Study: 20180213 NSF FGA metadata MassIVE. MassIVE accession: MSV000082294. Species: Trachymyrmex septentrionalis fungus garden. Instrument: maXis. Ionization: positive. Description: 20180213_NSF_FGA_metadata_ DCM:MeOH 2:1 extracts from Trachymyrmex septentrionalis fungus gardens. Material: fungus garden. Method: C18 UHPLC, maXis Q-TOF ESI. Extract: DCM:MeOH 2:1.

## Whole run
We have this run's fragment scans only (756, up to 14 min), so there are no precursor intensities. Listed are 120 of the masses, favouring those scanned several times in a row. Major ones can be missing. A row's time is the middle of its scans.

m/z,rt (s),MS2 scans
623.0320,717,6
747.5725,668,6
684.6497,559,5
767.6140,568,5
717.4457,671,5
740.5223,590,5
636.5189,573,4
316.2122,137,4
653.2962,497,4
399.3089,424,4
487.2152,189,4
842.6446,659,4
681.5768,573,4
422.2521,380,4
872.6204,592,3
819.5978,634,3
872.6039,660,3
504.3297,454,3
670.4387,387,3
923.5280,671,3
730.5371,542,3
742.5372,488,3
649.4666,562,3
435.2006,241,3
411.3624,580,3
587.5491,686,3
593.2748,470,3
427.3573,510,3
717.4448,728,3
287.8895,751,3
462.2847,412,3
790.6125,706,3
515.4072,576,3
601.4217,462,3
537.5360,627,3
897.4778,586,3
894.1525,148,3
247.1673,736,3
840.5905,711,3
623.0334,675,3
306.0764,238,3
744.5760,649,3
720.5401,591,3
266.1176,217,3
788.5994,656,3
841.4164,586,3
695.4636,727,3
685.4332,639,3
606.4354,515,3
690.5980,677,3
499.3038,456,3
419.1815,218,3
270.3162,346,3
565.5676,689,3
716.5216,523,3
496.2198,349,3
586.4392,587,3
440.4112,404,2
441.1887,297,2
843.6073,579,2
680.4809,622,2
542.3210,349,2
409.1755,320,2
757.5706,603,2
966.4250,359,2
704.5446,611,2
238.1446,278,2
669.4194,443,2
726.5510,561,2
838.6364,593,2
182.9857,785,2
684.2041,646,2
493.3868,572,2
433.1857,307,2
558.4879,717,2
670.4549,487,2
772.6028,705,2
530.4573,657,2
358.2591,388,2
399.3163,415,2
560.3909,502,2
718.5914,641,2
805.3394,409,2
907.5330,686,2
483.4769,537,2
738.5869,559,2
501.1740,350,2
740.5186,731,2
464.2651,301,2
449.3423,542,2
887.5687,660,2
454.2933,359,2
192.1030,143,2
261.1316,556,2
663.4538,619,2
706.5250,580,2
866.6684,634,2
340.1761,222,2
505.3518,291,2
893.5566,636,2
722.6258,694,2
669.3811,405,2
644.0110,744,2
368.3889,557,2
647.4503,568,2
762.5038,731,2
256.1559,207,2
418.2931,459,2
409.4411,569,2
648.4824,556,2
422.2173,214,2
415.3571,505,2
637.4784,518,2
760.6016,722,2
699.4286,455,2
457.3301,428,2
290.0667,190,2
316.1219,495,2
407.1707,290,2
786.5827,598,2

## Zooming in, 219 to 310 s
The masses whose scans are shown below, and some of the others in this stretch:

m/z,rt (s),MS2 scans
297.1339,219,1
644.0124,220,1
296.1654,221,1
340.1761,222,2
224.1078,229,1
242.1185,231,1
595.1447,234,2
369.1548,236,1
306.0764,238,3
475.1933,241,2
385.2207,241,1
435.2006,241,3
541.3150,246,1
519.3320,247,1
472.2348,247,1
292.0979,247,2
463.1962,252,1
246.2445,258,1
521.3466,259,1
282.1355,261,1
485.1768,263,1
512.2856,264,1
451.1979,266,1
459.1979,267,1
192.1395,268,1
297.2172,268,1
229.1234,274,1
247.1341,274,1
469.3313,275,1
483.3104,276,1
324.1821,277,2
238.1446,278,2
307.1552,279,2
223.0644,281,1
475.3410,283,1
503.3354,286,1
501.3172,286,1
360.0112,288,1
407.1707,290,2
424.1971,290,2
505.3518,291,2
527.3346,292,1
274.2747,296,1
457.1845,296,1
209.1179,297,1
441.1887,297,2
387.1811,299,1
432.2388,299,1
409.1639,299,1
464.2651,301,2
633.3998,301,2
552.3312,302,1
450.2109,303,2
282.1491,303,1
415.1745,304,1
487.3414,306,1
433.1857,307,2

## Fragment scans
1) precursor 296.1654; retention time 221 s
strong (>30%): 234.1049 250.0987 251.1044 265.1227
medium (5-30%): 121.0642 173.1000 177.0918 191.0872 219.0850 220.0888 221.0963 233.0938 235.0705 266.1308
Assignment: C19H22NO2+; most likely C19H21NO2 as [M+H]+. No structure assigned. Class: Aporphines.
Candidates for C19H21NO2 [M+H]+, with the chance of each: COc1ccc2c(c1OC)-c1cccc3c1C(C2)N(C)CC3: 11% | Nuciferine, COc1cc2c3c(c1OC)-c1ccccc1CC3N(C)CC2: 7% | N-Noratherosperminine, CNCCc1cc(OC)c(OC)c2c1ccc1ccccc12: 5% | not listed: 77%
Fragment ions: 265.1227 C18H17O2+ (CH5N lost) | 233.0938 C17H13O+ | 221.0963 C16H13O+ (C3H9NO lost) | 177.0918 C11H13O2+ | 121.0642 C8H9O+

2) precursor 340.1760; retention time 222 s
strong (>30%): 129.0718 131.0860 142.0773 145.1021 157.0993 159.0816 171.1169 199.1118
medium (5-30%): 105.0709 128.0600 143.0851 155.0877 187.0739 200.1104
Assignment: Tentative composition C17H26NO6+.

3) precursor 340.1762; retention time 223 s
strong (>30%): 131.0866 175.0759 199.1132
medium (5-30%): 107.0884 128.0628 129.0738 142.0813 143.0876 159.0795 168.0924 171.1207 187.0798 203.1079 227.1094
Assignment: C17H26NO6+; most likely C17H22O6 as [M+NH4]+. No structure assigned.

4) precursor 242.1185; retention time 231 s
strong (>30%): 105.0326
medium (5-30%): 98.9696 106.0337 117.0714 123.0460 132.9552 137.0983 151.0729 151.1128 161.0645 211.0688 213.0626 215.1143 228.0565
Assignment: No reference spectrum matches. Ranked ion formulas (unconfirmed): C15H16NO2+ 0.14.

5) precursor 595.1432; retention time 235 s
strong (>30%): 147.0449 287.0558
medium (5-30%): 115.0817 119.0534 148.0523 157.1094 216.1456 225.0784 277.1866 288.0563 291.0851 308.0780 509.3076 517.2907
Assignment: [M+H]+ of C30H26O13; a weak lead is Tiliroside, O=C(C=Cc1ccc(O)cc1)OCC1OC(Oc2c(-c3ccc(O)cc3)oc3cc(O)cc(O)c3c2=O)C(O)C(O)C1O or something close to it.
Fragment ions: 291.0851 C15H15O6+ | 287.0558 C15H11O6+ | 147.0449 C9H7O2+

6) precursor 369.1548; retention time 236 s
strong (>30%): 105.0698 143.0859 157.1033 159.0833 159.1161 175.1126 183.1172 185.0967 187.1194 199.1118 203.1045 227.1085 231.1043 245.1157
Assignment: C18H25O8+; most likely C18H24O8 as [M+H]+. No structure assigned.

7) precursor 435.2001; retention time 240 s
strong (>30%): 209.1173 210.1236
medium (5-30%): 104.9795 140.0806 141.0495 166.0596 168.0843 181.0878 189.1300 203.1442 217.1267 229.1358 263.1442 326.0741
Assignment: Ion formula C23H31O8+; adduct and structure open. A better scan would help confirm this. Much of the strong signal is not assigned to this ion.

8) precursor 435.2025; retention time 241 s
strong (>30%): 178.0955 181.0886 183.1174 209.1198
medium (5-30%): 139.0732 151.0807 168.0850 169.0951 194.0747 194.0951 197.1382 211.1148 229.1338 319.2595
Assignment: Ion formula C23H31O8+; adduct and structure open. A better scan would help confirm this. Much of the strong signal is not assigned to this ion.

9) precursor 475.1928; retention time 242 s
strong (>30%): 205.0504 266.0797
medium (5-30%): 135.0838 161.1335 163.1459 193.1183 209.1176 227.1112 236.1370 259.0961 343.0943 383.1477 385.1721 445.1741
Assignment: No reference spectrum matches. No formula scored well.

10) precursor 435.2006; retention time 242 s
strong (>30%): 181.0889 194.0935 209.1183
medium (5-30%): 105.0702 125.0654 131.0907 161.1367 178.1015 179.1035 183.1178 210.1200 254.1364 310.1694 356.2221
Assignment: C23H31O8+; most likely C23H30O8 as [M+H]+. No structure assigned.
Fragment ions: 209.1183 C12H17O3+ | 183.1178 C14H15+ | 105.0702 C8H9+

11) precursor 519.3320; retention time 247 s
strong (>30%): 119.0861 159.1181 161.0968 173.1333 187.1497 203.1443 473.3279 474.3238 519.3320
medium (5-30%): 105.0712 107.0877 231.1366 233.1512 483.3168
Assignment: Tentative composition C30H47O7+.

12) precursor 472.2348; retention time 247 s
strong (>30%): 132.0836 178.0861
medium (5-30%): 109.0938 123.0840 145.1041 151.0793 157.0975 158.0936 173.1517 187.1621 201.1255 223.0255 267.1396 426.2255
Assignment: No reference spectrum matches. No formula scored well.

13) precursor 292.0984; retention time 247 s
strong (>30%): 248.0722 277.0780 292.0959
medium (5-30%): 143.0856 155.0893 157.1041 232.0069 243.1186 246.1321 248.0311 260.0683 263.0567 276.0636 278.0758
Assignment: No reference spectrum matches. Ranked ion formulas (unconfirmed): C15H18NO3S+ 0.28. Low-mass fragments fit 143.0856 C11H11+.

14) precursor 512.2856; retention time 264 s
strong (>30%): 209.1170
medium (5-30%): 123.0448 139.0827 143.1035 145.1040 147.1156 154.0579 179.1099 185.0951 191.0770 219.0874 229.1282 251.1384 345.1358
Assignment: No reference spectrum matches. No formula scored well. Low-mass fragments fit 123.0448 C7H7O2+.

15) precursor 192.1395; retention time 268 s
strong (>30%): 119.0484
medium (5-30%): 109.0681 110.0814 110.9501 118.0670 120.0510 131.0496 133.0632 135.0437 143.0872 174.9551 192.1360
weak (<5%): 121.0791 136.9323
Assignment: Ion formula C12H18NO+; adduct and structure open. Class: Benzene and substituted derivatives.
Fragment ions: 192.1360 C12H18NO+ (precursor) | 133.0632 C9H9O+ (C3H9N lost) | 119.0484 C8H7O+ (C4H11N lost)

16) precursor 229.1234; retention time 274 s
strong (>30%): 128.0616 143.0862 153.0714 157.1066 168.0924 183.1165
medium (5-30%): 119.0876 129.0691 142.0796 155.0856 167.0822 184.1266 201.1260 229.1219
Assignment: Tentative composition C15H17O2+.
Fragment ions: 229.1219 C15H17O2+ (precursor) | 201.1260 C14H17O+ (CO lost) | 183.1165 C14H15+ (CH2O2 lost) | 155.0856 C12H11+ (C3H6O2 lost) | 143.0862 C11H11+ (C4H6O2 lost) | 129.0691 C10H9+

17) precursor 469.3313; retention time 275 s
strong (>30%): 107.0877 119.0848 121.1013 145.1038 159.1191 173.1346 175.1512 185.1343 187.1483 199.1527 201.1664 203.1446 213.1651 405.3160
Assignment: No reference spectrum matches. No formula scored well. Losses from the precursor: CH2O2 + H2O to 405.3160. Low-mass fragments fit 121.1013 C9H13+.

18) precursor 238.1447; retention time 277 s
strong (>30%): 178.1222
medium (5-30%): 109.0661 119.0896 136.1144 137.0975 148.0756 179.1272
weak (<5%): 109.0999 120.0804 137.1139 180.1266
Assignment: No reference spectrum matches. Ranked ion formulas (unconfirmed): C13H20NO3+ 0.19. Losses from the precursor: C2H4O2 to 178.1222.

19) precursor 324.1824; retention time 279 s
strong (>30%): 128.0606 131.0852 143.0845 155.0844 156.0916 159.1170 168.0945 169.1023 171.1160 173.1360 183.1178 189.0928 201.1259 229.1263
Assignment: Tentative composition C17H26NO5+. A better scan would help confirm this.
Fragment ions: 201.1259 C14H17O+ | 183.1178 C14H15+ | 171.1160 C13H15+ | 159.1170 C12H15+ | 155.0844 C12H11+ | 143.0845 C11H11+ | 131.0852 C10H11+

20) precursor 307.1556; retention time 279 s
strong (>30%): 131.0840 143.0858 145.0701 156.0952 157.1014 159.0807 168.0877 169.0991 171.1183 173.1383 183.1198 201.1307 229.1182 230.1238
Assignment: Ion formula C17H23O5+; adduct and structure open. Much of the strong signal is not assigned to this ion.

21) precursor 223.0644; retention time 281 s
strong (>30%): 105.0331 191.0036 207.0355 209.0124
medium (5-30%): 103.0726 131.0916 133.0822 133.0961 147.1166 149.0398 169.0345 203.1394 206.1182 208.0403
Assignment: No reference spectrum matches. No formula scored well.

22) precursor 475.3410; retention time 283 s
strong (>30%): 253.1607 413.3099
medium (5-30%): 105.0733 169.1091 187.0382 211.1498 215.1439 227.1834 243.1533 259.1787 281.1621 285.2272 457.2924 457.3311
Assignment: Tentative composition C29H47O5+. The call may need more than this one scan. Much of the strong signal is not assigned to this ion.

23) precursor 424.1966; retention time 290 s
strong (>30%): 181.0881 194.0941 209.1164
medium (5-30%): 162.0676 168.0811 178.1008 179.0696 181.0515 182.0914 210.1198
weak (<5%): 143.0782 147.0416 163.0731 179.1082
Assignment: Tentative composition C21H30NO8+.
Fragment ions: 209.1164 C12H17O3+ | 179.0696 C10H11O3+ | 168.0811 C12H10N+

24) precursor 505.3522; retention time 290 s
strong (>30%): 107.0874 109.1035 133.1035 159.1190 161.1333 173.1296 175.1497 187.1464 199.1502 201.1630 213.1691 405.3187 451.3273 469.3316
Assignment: Ion formula C30H49O6+; adduct and structure open. Much of the strong signal is not assigned to this ion.

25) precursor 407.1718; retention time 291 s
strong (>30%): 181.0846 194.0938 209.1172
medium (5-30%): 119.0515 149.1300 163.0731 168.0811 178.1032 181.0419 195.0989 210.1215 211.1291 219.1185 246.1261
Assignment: C21H27O8+; most likely C21H26O8 as [M+H]+. No structure assigned. A better scan would help confirm this.
Fragment ions: 209.1172 C12H17O3+ | 181.0846 C10H13O3+

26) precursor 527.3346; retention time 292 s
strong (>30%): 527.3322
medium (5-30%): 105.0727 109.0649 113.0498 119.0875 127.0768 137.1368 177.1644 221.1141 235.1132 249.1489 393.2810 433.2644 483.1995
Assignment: Ion formula C30H48NaO6+; adduct and structure open. This ion alone may not settle the call.

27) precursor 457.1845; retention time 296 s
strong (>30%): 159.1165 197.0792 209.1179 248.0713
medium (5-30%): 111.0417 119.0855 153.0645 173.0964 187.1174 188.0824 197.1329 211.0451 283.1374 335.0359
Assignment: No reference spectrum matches. No formula scored well. Low-mass fragments fit 159.1165 C12H15+, 119.0855 C9H11+.

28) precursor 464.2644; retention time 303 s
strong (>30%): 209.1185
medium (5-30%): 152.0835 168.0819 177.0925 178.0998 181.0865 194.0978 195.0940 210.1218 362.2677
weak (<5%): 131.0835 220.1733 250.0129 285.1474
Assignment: Tentative composition C25H38NO7+.
Fragment ions: 362.2677 C22H36NO3+ | 285.1474 C18H21O3+ | 209.1185 C12H17O3+ | 181.0865 C10H13O3+

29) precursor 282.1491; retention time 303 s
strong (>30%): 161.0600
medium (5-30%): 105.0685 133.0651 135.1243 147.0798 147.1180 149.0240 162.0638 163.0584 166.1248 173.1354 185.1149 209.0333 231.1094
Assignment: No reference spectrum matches. Ranked ion formulas (unconfirmed): C18H20NO2+ 0.61. The first would be C18H19NO2 as [M+H]+. Assuming C18H20NO2+: fragment formulas: 161.0600 C10H9O2+, 147.0798 C10H11O+, 133.0651 C9H9O+, 105.0685 C8H9+.

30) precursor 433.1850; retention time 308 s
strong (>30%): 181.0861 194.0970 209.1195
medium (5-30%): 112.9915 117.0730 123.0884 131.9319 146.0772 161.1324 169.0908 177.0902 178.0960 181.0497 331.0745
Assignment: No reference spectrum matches. No formula scored well. Low-mass fragments fit 161.1324 C12H17+.

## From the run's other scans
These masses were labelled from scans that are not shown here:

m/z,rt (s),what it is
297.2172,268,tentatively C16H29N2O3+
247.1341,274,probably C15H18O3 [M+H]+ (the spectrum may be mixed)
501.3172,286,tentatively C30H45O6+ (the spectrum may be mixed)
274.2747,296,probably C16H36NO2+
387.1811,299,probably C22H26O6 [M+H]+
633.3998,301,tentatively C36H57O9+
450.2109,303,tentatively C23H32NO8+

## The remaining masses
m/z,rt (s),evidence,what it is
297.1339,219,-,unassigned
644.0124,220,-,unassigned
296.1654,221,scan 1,probably C19H21NO2 [M+H]+
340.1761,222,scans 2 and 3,probably C17H22O6 [M+NH4]+
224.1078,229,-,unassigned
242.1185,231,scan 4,unassigned
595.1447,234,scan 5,"tentatively Tiliroside or an isomer, C30H26O13 [M+H]+"
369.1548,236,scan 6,probably C18H24O8 [M+H]+
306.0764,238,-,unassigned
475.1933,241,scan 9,unassigned
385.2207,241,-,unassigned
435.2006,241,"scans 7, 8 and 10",probably C23H30O8 [M+H]+
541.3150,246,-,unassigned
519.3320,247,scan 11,tentatively C30H47O7+
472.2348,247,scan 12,unassigned
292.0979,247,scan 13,unassigned
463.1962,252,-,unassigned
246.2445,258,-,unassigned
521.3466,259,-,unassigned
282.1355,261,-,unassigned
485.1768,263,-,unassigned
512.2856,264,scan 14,unassigned
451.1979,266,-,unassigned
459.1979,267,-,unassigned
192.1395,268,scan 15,C12H18NO+
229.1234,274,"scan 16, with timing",probably [M+H-H2O]+ of the molecule that gives 247.1341 (C15H18O3)
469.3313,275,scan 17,unassigned
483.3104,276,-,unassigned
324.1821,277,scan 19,tentatively C17H26NO5+
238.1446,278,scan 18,unassigned
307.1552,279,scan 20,probably C17H23O5+ (the spectrum may be mixed)
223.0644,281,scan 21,unassigned
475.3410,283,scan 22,tentatively C29H47O5+ (the spectrum may be mixed)
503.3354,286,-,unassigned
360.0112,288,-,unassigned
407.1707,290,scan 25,probably C21H26O8 [M+H]+
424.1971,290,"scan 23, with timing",probably [M+NH4]+ of the molecule that gives 407.1707 (C21H26O8)
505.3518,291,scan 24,probably C30H49O6+ (the spectrum may be mixed)
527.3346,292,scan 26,probably C30H48NaO6+
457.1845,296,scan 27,unassigned
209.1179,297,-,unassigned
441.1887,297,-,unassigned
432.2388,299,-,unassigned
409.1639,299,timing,probably [M+Na]+ of the molecule that gives 387.1811 (C22H26O6)
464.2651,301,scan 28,tentatively C25H38NO7+
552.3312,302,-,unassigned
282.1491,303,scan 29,unassigned
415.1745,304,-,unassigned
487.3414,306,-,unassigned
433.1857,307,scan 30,unassigned

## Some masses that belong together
- At 274 s, 2 masses probably come from one molecule, C15H18O3: 247.1341 [M+H]+ and 229.1234 [M+H-H2O]+.
- At 290 s, 2 masses probably come from one molecule, C21H26O8: 407.1707 [M+H]+ and 424.1971 [M+NH4]+.
- At 299 s, 2 masses probably come from one molecule, C22H26O6: 387.1811 [M+H]+ and 409.1639 [M+Na]+.